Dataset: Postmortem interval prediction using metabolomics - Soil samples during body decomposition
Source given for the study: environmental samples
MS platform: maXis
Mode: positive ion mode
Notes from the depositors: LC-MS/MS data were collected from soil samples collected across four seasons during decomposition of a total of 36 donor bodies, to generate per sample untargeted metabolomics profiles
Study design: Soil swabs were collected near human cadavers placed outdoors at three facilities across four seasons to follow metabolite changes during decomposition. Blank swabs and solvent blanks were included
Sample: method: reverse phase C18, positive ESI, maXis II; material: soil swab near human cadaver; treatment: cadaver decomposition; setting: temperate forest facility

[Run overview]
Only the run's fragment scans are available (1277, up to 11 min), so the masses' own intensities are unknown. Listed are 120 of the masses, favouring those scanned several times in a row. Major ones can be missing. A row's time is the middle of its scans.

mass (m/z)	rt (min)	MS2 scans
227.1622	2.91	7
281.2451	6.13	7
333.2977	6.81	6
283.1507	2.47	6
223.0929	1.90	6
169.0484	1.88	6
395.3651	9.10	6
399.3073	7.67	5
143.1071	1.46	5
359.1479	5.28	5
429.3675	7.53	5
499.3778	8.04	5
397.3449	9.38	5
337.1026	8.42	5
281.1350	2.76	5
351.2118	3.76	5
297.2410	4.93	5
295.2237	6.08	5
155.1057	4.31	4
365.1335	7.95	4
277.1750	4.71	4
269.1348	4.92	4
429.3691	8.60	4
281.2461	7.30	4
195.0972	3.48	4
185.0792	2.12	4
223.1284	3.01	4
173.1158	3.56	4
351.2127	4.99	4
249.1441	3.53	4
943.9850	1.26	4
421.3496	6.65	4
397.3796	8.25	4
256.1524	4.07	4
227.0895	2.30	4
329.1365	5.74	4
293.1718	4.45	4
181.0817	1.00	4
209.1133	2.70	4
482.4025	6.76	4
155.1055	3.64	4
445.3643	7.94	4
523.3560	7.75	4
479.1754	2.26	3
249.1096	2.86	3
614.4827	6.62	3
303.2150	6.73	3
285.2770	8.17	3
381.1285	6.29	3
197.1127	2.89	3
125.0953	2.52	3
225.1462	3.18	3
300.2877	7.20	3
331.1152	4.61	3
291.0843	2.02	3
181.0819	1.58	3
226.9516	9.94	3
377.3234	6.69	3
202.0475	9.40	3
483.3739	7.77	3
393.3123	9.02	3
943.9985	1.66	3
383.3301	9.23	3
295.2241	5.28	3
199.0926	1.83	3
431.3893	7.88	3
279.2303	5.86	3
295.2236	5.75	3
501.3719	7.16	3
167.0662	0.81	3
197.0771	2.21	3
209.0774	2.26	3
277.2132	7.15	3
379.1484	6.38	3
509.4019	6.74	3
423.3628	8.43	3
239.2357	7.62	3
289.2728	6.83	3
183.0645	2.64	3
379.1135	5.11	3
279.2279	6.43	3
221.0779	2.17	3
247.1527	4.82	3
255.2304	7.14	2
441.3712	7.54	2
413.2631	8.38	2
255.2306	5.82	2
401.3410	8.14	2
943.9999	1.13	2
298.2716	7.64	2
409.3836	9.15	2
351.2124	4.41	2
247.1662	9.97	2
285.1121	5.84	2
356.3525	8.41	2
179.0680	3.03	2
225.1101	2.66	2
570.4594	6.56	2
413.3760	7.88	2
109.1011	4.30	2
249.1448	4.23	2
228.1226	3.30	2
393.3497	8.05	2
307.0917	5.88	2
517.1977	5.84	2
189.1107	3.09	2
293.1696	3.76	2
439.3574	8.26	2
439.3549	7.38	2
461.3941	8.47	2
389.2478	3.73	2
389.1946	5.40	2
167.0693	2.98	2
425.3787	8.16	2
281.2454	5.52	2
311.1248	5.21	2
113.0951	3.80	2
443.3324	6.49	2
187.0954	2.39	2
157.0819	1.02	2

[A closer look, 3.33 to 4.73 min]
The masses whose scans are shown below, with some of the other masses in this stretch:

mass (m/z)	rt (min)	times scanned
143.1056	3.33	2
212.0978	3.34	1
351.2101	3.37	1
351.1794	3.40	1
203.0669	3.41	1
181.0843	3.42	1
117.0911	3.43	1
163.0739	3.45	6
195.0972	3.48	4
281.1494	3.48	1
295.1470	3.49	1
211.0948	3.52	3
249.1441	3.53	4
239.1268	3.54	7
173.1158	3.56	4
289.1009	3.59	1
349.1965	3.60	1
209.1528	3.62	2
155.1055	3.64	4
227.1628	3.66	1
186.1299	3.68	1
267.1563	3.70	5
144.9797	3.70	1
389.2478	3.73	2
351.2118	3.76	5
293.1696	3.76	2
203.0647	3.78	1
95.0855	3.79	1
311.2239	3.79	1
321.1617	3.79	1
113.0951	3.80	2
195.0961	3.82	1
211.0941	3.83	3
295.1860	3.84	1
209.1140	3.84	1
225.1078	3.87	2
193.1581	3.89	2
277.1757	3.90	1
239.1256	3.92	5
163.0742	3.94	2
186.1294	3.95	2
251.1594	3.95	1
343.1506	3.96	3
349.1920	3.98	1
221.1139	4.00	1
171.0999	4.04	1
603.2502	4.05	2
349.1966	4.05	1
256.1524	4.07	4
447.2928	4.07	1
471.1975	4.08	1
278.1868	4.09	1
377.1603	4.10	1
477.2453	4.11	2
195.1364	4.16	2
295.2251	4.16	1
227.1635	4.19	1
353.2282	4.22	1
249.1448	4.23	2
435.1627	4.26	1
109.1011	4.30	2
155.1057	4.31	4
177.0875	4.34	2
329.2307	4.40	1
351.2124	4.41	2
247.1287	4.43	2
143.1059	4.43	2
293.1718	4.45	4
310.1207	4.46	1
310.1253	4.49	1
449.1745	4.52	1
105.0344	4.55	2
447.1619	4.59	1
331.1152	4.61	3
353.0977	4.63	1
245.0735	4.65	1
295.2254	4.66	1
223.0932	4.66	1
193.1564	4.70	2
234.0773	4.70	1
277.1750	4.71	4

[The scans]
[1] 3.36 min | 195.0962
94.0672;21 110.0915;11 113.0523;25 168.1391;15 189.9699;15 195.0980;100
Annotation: Ion formula probably C9H16NaO3+. Another ion of the same compound would help confirm this.

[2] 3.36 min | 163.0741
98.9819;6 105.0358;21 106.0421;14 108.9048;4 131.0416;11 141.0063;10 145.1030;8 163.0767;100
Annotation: The ion is C10H11O2+. This scan alone may not settle the call.

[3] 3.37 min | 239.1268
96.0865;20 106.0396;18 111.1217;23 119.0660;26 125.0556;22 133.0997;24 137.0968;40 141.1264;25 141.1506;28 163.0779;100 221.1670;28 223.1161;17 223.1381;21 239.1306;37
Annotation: The ion is C13H19O4+. This scan alone may not settle the call. Much of the strong signal is not assigned to this ion.

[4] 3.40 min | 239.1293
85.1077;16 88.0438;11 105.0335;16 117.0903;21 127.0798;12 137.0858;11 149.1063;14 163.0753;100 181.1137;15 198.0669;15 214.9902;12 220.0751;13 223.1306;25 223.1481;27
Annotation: Ion formula probably C13H19O4+. This scan alone may not settle the call.

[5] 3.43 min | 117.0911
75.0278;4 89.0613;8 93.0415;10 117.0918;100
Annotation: The ion is C6H13O2+. This scan alone may not settle the call.

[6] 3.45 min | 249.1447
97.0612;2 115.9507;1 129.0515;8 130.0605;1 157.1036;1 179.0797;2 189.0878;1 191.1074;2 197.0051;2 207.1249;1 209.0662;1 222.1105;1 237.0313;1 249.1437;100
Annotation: Ion formula probably C13H22NaO3+. Another ion of the same compound would help confirm this.
Annotated peaks:
  97.0612 C4H10NaO+
  129.0515 C4H10NaO3+
  189.0878 C10H14NaO2+ loss of C3H8O
  249.1437 precursor

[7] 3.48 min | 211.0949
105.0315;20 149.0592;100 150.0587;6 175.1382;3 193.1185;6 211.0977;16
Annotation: Likely 2-(2-Hydroxyethoxy)ethyl benzoate, O=C(OCCOCCO)c1ccccc1 (C11H14O4, [M+H]+). Class: Benzene and substituted derivatives.
Structure candidates for C11H14O4 [M+H]+, most likely first:
  2-(2-Hydroxyethoxy)ethyl benzoate, O=C(OCCOCCO)c1ccccc1: 73%
  not listed: 27%
Annotated peaks:
  105.0315 C7H5O+ benzoyl
  149.0592 C9H9O2+ loss of C2H6O2
  211.0977 precursor

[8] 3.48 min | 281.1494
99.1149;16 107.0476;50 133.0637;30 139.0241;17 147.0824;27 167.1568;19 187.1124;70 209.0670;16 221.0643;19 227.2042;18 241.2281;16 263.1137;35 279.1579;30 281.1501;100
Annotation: Ion formula probably C19H21O2+. This scan alone may not settle the call. Much of the strong signal is not assigned to this ion.

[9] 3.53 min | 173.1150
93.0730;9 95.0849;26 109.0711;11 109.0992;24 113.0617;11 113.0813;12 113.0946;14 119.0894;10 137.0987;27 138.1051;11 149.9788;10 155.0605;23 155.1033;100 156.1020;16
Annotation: Ion formula probably C9H17O3+. This scan alone may not settle the call.

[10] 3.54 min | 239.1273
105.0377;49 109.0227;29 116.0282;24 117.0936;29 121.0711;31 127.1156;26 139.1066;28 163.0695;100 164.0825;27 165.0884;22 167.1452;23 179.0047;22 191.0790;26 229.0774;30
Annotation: The ion is C13H19O4+. This scan alone may not settle the call. Much of the strong signal is not assigned to this ion.

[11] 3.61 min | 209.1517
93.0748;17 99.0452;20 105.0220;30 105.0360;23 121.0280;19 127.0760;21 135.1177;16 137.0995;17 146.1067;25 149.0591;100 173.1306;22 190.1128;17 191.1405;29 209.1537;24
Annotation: Ion formula probably C13H21O2+. The call may need more than this one scan. Much of the strong signal is not assigned to this ion.

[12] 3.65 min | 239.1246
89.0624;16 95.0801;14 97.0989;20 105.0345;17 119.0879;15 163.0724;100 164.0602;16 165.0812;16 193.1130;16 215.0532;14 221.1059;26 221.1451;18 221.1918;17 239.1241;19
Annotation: Ion formula probably C13H19O4+. This scan alone may not settle the call. Much of the strong signal is not assigned to this ion.

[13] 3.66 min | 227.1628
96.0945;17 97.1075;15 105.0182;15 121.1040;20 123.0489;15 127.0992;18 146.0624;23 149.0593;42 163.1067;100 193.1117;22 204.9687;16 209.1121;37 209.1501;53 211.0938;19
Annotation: Ion formula probably C13H23O3+. This scan alone may not settle the call.

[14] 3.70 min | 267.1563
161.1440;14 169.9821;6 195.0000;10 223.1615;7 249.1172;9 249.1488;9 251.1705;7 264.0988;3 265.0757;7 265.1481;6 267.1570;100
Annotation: Ion formula probably C15H23O4+. This scan alone may not settle the call.

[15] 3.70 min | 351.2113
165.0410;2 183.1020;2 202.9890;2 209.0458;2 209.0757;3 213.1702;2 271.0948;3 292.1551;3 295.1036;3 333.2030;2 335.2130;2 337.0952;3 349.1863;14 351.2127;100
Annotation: Ion formula probably C18H32NaO5+. This scan alone may not settle the call.

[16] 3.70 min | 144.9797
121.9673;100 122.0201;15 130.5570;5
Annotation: Likely inorganic or metal-containing ion. This scan alone may not settle the call.

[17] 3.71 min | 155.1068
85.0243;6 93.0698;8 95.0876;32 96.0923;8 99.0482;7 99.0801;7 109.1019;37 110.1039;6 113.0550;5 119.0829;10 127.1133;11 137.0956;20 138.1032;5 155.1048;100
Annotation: The ion is C9H15O2+. This scan alone may not settle the call.

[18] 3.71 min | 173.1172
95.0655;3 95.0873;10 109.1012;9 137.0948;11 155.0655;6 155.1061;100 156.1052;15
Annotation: Likely formula C9H16O3 ([M+H]+, ion C9H17O3+). This scan alone may not settle the call.
Structure candidates for C9H16O3 [M+H]+, most likely first:
  Hexacyclonate, O=C(O)CC1(CO)CCCCC1: 22%
  6-(2-hydroxybutyl)oxan-2-one, CCC(O)CC1CCCC(=O)O1: 8%
  FA 9:1+1O, O=CCCCCCCCC(=O)O: 7%
  8-oxo-nonanoic acid, CC(=O)CCCCCCC(=O)O: 6%
  not listed: 57%
Annotated peaks:
  95.0873 C7H11+ loss of C2H6O3
  109.1012 C8H13+ loss of CH2O2 + H2O
  137.0948 C9H13O+ loss of 2 H2O
  155.1061 C9H15O2+ loss of H2O

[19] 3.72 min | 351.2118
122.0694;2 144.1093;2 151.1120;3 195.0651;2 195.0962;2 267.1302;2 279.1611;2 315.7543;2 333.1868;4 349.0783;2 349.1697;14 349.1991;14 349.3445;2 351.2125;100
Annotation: Ion formula probably C18H32NaO5+. This scan alone may not settle the call.

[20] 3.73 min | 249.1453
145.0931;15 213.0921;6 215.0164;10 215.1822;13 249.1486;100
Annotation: Ion formula probably C13H22NaO3+. Another ion of the same compound would help confirm this.

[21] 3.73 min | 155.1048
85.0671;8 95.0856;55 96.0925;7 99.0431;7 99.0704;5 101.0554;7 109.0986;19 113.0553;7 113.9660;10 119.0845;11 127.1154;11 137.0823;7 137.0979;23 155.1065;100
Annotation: Appears at about the same time as scan 18, and together they fit one molecule, C9H16O3, as [M+H]+ there and [M+H-H2O]+ here. The ion is then C9H15O2+.
Structure candidates for C9H14O2 [M+H]+, most likely first:
  5-pent-1-enyloxolan-2-one, CCCC=CC1CCC(=O)O1: 13%
  5-(3-methylbut-1-enyl)oxolan-2-one, CC(C)C=CC1CCC(=O)O1: 4%
  not listed: 83%
Annotated peaks:
  95.0856 C7H11+ loss of C2H4O2
  99.0431 C5H7O2+ loss of C4H8
  119.0845 C9H11+ loss of 2 H2O
  137.0979 C9H13O+ loss of H2O
  155.1065 precursor

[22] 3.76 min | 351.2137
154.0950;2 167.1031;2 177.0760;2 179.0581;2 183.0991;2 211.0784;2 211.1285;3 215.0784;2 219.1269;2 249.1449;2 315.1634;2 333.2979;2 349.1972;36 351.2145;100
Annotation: Ion formula probably C18H32NaO5+. This scan alone may not settle the call.

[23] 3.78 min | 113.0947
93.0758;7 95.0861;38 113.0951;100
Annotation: Likely formula C7H12O ([M+H]+, ion C7H13O+). This scan alone may not settle the call.
Structure candidates for C7H12O [M+H]+, most likely first:
  2-methylcyclohexanone, CC1CCCCC1=O: 20%
  7-methyl-1-oxaspiro[3.3]heptane, CC1CCC12CCO2: 9%
  2-ethenyl-3-methyloxolane, C=CC1OCCC1C: 6%
  not listed: 65%
Annotated peaks:
  95.0861 C7H11+ loss of H2O
  113.0951 precursor

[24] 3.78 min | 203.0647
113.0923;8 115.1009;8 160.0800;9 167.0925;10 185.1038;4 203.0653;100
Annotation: Ion formula probably C10H12NaO3+. Another ion of the same compound would help confirm this.

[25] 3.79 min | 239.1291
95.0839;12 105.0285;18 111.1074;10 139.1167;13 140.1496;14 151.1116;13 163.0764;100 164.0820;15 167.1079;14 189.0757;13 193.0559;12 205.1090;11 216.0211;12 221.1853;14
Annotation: Likely formula C13H18O4 ([M+H]+, ion C13H19O4+). This scan alone may not settle the call.
Annotated peaks:
  95.0839 C7H11+
  151.1116 C10H15O+ loss of C3H4O3
  163.0764 C10H11O2+ loss of C3H8O2
  167.1079 C10H15O2+ loss of C3H4O2

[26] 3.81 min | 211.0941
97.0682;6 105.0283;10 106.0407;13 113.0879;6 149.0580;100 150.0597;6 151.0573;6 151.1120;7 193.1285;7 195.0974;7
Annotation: Likely 2-(2-Hydroxyethoxy)ethyl benzoate, O=C(OCCOCCO)c1ccccc1 (C11H14O4, [M+H]+). This scan alone may not settle the call.
Structure candidates for C11H14O4 [M+H]+, most likely first:
  2-(2-Hydroxyethoxy)ethyl benzoate, O=C(OCCOCCO)c1ccccc1: 77%
  not listed: 23%
Annotated peaks:
  149.0580 C9H9O2+ loss of C2H6O2

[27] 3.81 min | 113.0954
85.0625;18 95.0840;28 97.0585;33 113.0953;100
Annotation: Likely formula C7H12O ([M+H]+, ion C7H13O+).

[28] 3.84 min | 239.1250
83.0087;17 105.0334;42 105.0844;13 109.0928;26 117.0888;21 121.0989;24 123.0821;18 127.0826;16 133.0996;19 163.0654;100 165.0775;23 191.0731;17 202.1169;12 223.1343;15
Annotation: The ion is C13H19O4+. This scan alone may not settle the call. Much of the strong signal is not assigned to this ion.

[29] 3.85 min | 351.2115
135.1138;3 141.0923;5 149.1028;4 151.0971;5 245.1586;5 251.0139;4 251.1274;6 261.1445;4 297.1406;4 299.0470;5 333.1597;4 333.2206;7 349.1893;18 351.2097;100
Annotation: Ion formula probably C18H32NaO5+. This scan alone may not settle the call.

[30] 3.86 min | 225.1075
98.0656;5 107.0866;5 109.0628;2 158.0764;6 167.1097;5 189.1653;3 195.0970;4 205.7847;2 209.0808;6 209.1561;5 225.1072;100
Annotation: Ion formula probably C10H18NaO4+. Another ion of the same compound would help confirm this.

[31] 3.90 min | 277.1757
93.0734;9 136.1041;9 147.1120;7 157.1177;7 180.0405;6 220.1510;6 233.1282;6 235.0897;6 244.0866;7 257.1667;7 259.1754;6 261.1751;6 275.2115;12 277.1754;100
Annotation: Ion formula probably C15H26NaO3+. Another ion of the same compound would help confirm this.

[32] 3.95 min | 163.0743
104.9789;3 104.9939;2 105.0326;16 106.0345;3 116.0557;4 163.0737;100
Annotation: Likely formula C10H10O2 ([M+H]+, ion C10H11O2+). This scan alone may not settle the call.
Structure candidates for C10H10O2 [M+H]+, most likely first:
  Allyl benzoate, C=CCOC(=O)c1ccccc1: 32%
  Benzoylacetone, CC(=O)CC(=O)c1ccccc1: 6%
  not listed: 62%
Annotated peaks:
  105.0326 C7H5O+ loss of C3H6O
  163.0737 precursor

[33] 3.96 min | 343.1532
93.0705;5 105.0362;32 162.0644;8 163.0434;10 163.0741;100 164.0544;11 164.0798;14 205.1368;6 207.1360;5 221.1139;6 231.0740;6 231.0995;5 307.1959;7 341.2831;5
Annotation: [M+H]+ of C20H22O5; probably Di(propylene glycol) dibenzoate, CC(COCC(C)OC(=O)c1ccccc1)OC(=O)c1ccccc1 or a near isomer.
Structure candidates for C20H22O5 [M+H]+, most likely first:
  Di(propylene glycol) dibenzoate, CC(COCC(C)OC(=O)c1ccccc1)OC(=O)c1ccccc1: 43%
  2-(2-benzoyloxypropoxy)propyl benzoate, CC(COC(=O)c1ccccc1)OCC(C)OC(=O)c1ccccc1: 10%
  3-(3-benzoyloxypropoxy)propyl benzoate, O=C(OCCCOCCCOC(=O)c1ccccc1)c1ccccc1: 6%
  not listed: 41%
Annotated peaks:
  93.0705 C7H9+
  163.0741 C10H11O2+
  207.1360 C13H19O2+
  231.0995 C14H15O3+

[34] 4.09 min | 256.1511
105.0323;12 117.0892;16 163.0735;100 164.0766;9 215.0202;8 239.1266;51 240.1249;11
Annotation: Likely formula C13H18O4 ([M+NH4]+, ion C13H22NO4+).
Annotated peaks:
  105.0323 C7H5O+
  117.0892 C6H13O2+
  163.0735 C10H11O2+
  239.1266 C13H19O4+ loss of NH3
  240.1249 C12H18NO4+ loss of CH4

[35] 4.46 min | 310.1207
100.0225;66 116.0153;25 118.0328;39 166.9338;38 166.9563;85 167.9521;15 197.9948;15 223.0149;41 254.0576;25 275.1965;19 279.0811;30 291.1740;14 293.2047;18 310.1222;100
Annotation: Likely formula C12H24NO4PS ([M+H]+, ion C12H25NO4PS+). This scan alone may not settle the call.
Annotated peaks:
  100.0225 C4H6NS+
  116.0153 C4H6NOS+
  118.0328 C4H8NOS+
  166.9563 C3H4O4PS+
  167.9521 C2H3NO4PS+
  279.0811 C11H20O4PS+ loss of CH5N
  310.1222 precursor

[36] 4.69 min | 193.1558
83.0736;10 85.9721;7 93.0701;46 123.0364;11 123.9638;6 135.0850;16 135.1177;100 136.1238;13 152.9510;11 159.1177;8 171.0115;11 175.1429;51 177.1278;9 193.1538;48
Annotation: The ion is C13H21O+.
Structure candidates for C13H20O [M+H]+, most likely first:
  Ionone, CC(=O)C=CC1C(C)=CCCC1(C)C: 22%
  beta-ionone, CC(=O)C=CC1=C(C)CCCC1(C)C: 18%
  pseudoionone, CC(=O)C=CC=C(C)CCC=C(C)C: 8%
  CC(=O)CCC1=C(C)C=CCC1(C)C: 7%
  6,8-Nonadien-2-one, 6-methyl-5-(1-methylethylidene)-, C=CC=C(C)C(CCC(C)=O)=C(C)C: 7%
  not listed: 38%
Annotated peaks:
  93.0701 C7H9+
  135.1177 C10H15+ loss of C3H6O
  159.1177 C12H15+
  177.1278 C12H17O+ loss of CH4

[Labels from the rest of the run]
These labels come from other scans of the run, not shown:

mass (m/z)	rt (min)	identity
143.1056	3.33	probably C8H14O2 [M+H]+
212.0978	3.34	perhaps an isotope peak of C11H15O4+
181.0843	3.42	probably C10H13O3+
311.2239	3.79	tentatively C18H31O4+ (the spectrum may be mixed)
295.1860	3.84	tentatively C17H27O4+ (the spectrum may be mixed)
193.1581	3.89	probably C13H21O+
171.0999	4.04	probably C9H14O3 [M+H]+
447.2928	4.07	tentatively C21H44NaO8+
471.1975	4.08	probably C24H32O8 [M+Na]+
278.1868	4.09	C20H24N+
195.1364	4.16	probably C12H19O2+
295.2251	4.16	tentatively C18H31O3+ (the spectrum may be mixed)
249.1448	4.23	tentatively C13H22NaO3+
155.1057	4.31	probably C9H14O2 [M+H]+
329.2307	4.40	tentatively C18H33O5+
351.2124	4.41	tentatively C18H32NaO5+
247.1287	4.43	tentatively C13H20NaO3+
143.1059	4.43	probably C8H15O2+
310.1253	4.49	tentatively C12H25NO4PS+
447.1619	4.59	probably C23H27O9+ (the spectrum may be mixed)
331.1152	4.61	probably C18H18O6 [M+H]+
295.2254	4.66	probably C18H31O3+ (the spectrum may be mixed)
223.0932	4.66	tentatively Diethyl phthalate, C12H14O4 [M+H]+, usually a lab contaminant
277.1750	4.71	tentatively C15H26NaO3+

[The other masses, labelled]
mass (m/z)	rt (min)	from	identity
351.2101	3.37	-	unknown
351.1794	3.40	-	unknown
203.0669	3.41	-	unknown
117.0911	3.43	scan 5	probably C6H13O2+
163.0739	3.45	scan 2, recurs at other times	probably C10H11O2+ (perhaps background, or a peak's tail)
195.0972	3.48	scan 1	tentatively C9H16NaO3+
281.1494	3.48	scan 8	tentatively C19H21O2+ (the spectrum may be mixed)
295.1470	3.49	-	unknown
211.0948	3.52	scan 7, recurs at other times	likely 2-(2-Hydroxyethoxy)ethyl benzoate, C11H14O4 [M+H]+, usually a lab contaminant (perhaps background, or a peak's tail)
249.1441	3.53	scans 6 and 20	tentatively C13H22NaO3+
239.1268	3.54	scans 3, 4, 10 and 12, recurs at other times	probably C13H19O4+ (the spectrum may be mixed) (perhaps background, or a peak's tail)
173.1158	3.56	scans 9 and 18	probably C9H16O3 [M+H]+
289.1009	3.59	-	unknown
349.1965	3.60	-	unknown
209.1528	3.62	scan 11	tentatively C13H21O2+ (the spectrum may be mixed)
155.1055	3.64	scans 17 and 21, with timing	probably [M+H-H2O]+ of the molecule that gives 173.1158 (C9H16O3)
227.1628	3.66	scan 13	tentatively C13H23O3+
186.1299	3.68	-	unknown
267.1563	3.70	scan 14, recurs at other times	tentatively C15H23O4+ (perhaps background, or a peak's tail)
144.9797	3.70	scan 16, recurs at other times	probably an inorganic or metal-containing ion (perhaps background, or a peak's tail)
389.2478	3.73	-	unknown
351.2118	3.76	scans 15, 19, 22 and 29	tentatively C18H32NaO5+
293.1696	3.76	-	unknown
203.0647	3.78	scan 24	tentatively C10H12NaO3+
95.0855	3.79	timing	probably [M+H-H2O]+ of the molecule that gives 113.0951 (C7H12O)
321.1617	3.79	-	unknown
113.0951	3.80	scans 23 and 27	probably C7H12O [M+H]+
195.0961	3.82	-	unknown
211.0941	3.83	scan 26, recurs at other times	likely 2-(2-Hydroxyethoxy)ethyl benzoate, C11H14O4 [M+H]+, usually a lab contaminant (perhaps background, or a peak's tail)
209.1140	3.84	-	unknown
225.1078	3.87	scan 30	tentatively C10H18NaO4+
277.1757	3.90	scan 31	tentatively C15H26NaO3+
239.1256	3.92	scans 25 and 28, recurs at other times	probably C13H18O4 [M+H]+ (perhaps background, or a peak's tail)
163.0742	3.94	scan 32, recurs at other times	probably C10H10O2 [M+H]+ (perhaps background, or a peak's tail)
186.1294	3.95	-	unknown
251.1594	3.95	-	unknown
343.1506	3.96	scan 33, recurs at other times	likely Di(propylene glycol) dibenzoate or an isomer, C20H22O5 [M+H]+, usually a lab contaminant (perhaps background, or a peak's tail)
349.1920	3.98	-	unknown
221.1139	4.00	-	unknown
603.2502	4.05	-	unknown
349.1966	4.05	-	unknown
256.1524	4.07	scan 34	probably C13H18O4 [M+NH4]+
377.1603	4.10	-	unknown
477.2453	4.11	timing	probably [2M+H]+ of the molecule that gives 256.1524 (C13H18O4)
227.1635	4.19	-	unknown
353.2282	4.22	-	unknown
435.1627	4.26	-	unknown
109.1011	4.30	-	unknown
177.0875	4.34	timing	probably [M+Na]+ of the molecule that gives 155.1057 (C9H14O2)
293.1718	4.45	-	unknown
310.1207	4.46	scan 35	probably C12H24NO4PS [M+H]+
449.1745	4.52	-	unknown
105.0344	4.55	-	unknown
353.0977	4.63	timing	probably [M+Na]+ of the molecule that gives 331.1152 (C18H18O6)
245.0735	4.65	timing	probably [M+Na]+ of the molecule that gives 223.0932 (tentatively Diethyl phthalate), usually a lab contaminant
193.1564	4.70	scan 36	C13H21O+
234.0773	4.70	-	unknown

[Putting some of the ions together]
- At 3.56 min, 2 masses probably come from one molecule, C9H16O3: 173.1158 [M+H]+ and 155.1055 [M+H-H2O]+.
- At 3.80 min, 2 masses probably come from one molecule, C7H12O: 113.0951 [M+H]+ and 95.0855 [M+H-H2O]+.
- At 4.07 min, 2 masses probably come from one molecule, C13H18O4: 256.1524 [M+NH4]+ and 477.2453 [2M+H]+.
- At 4.31 min, 2 masses probably come from one molecule, C9H14O2: 155.1057 [M+H]+ and 177.0875 [M+Na]+.
- At 4.61 min, 2 masses probably come from one molecule, C18H18O6: 331.1152 [M+H]+ and 353.0977 [M+Na]+.
- At 4.66 min, 2 masses probably come from one molecule, tentatively Diethyl phthalate (C12H14O4), usually a lab contaminant: 223.0932 [M+H]+ and 245.0735 [M+Na]+.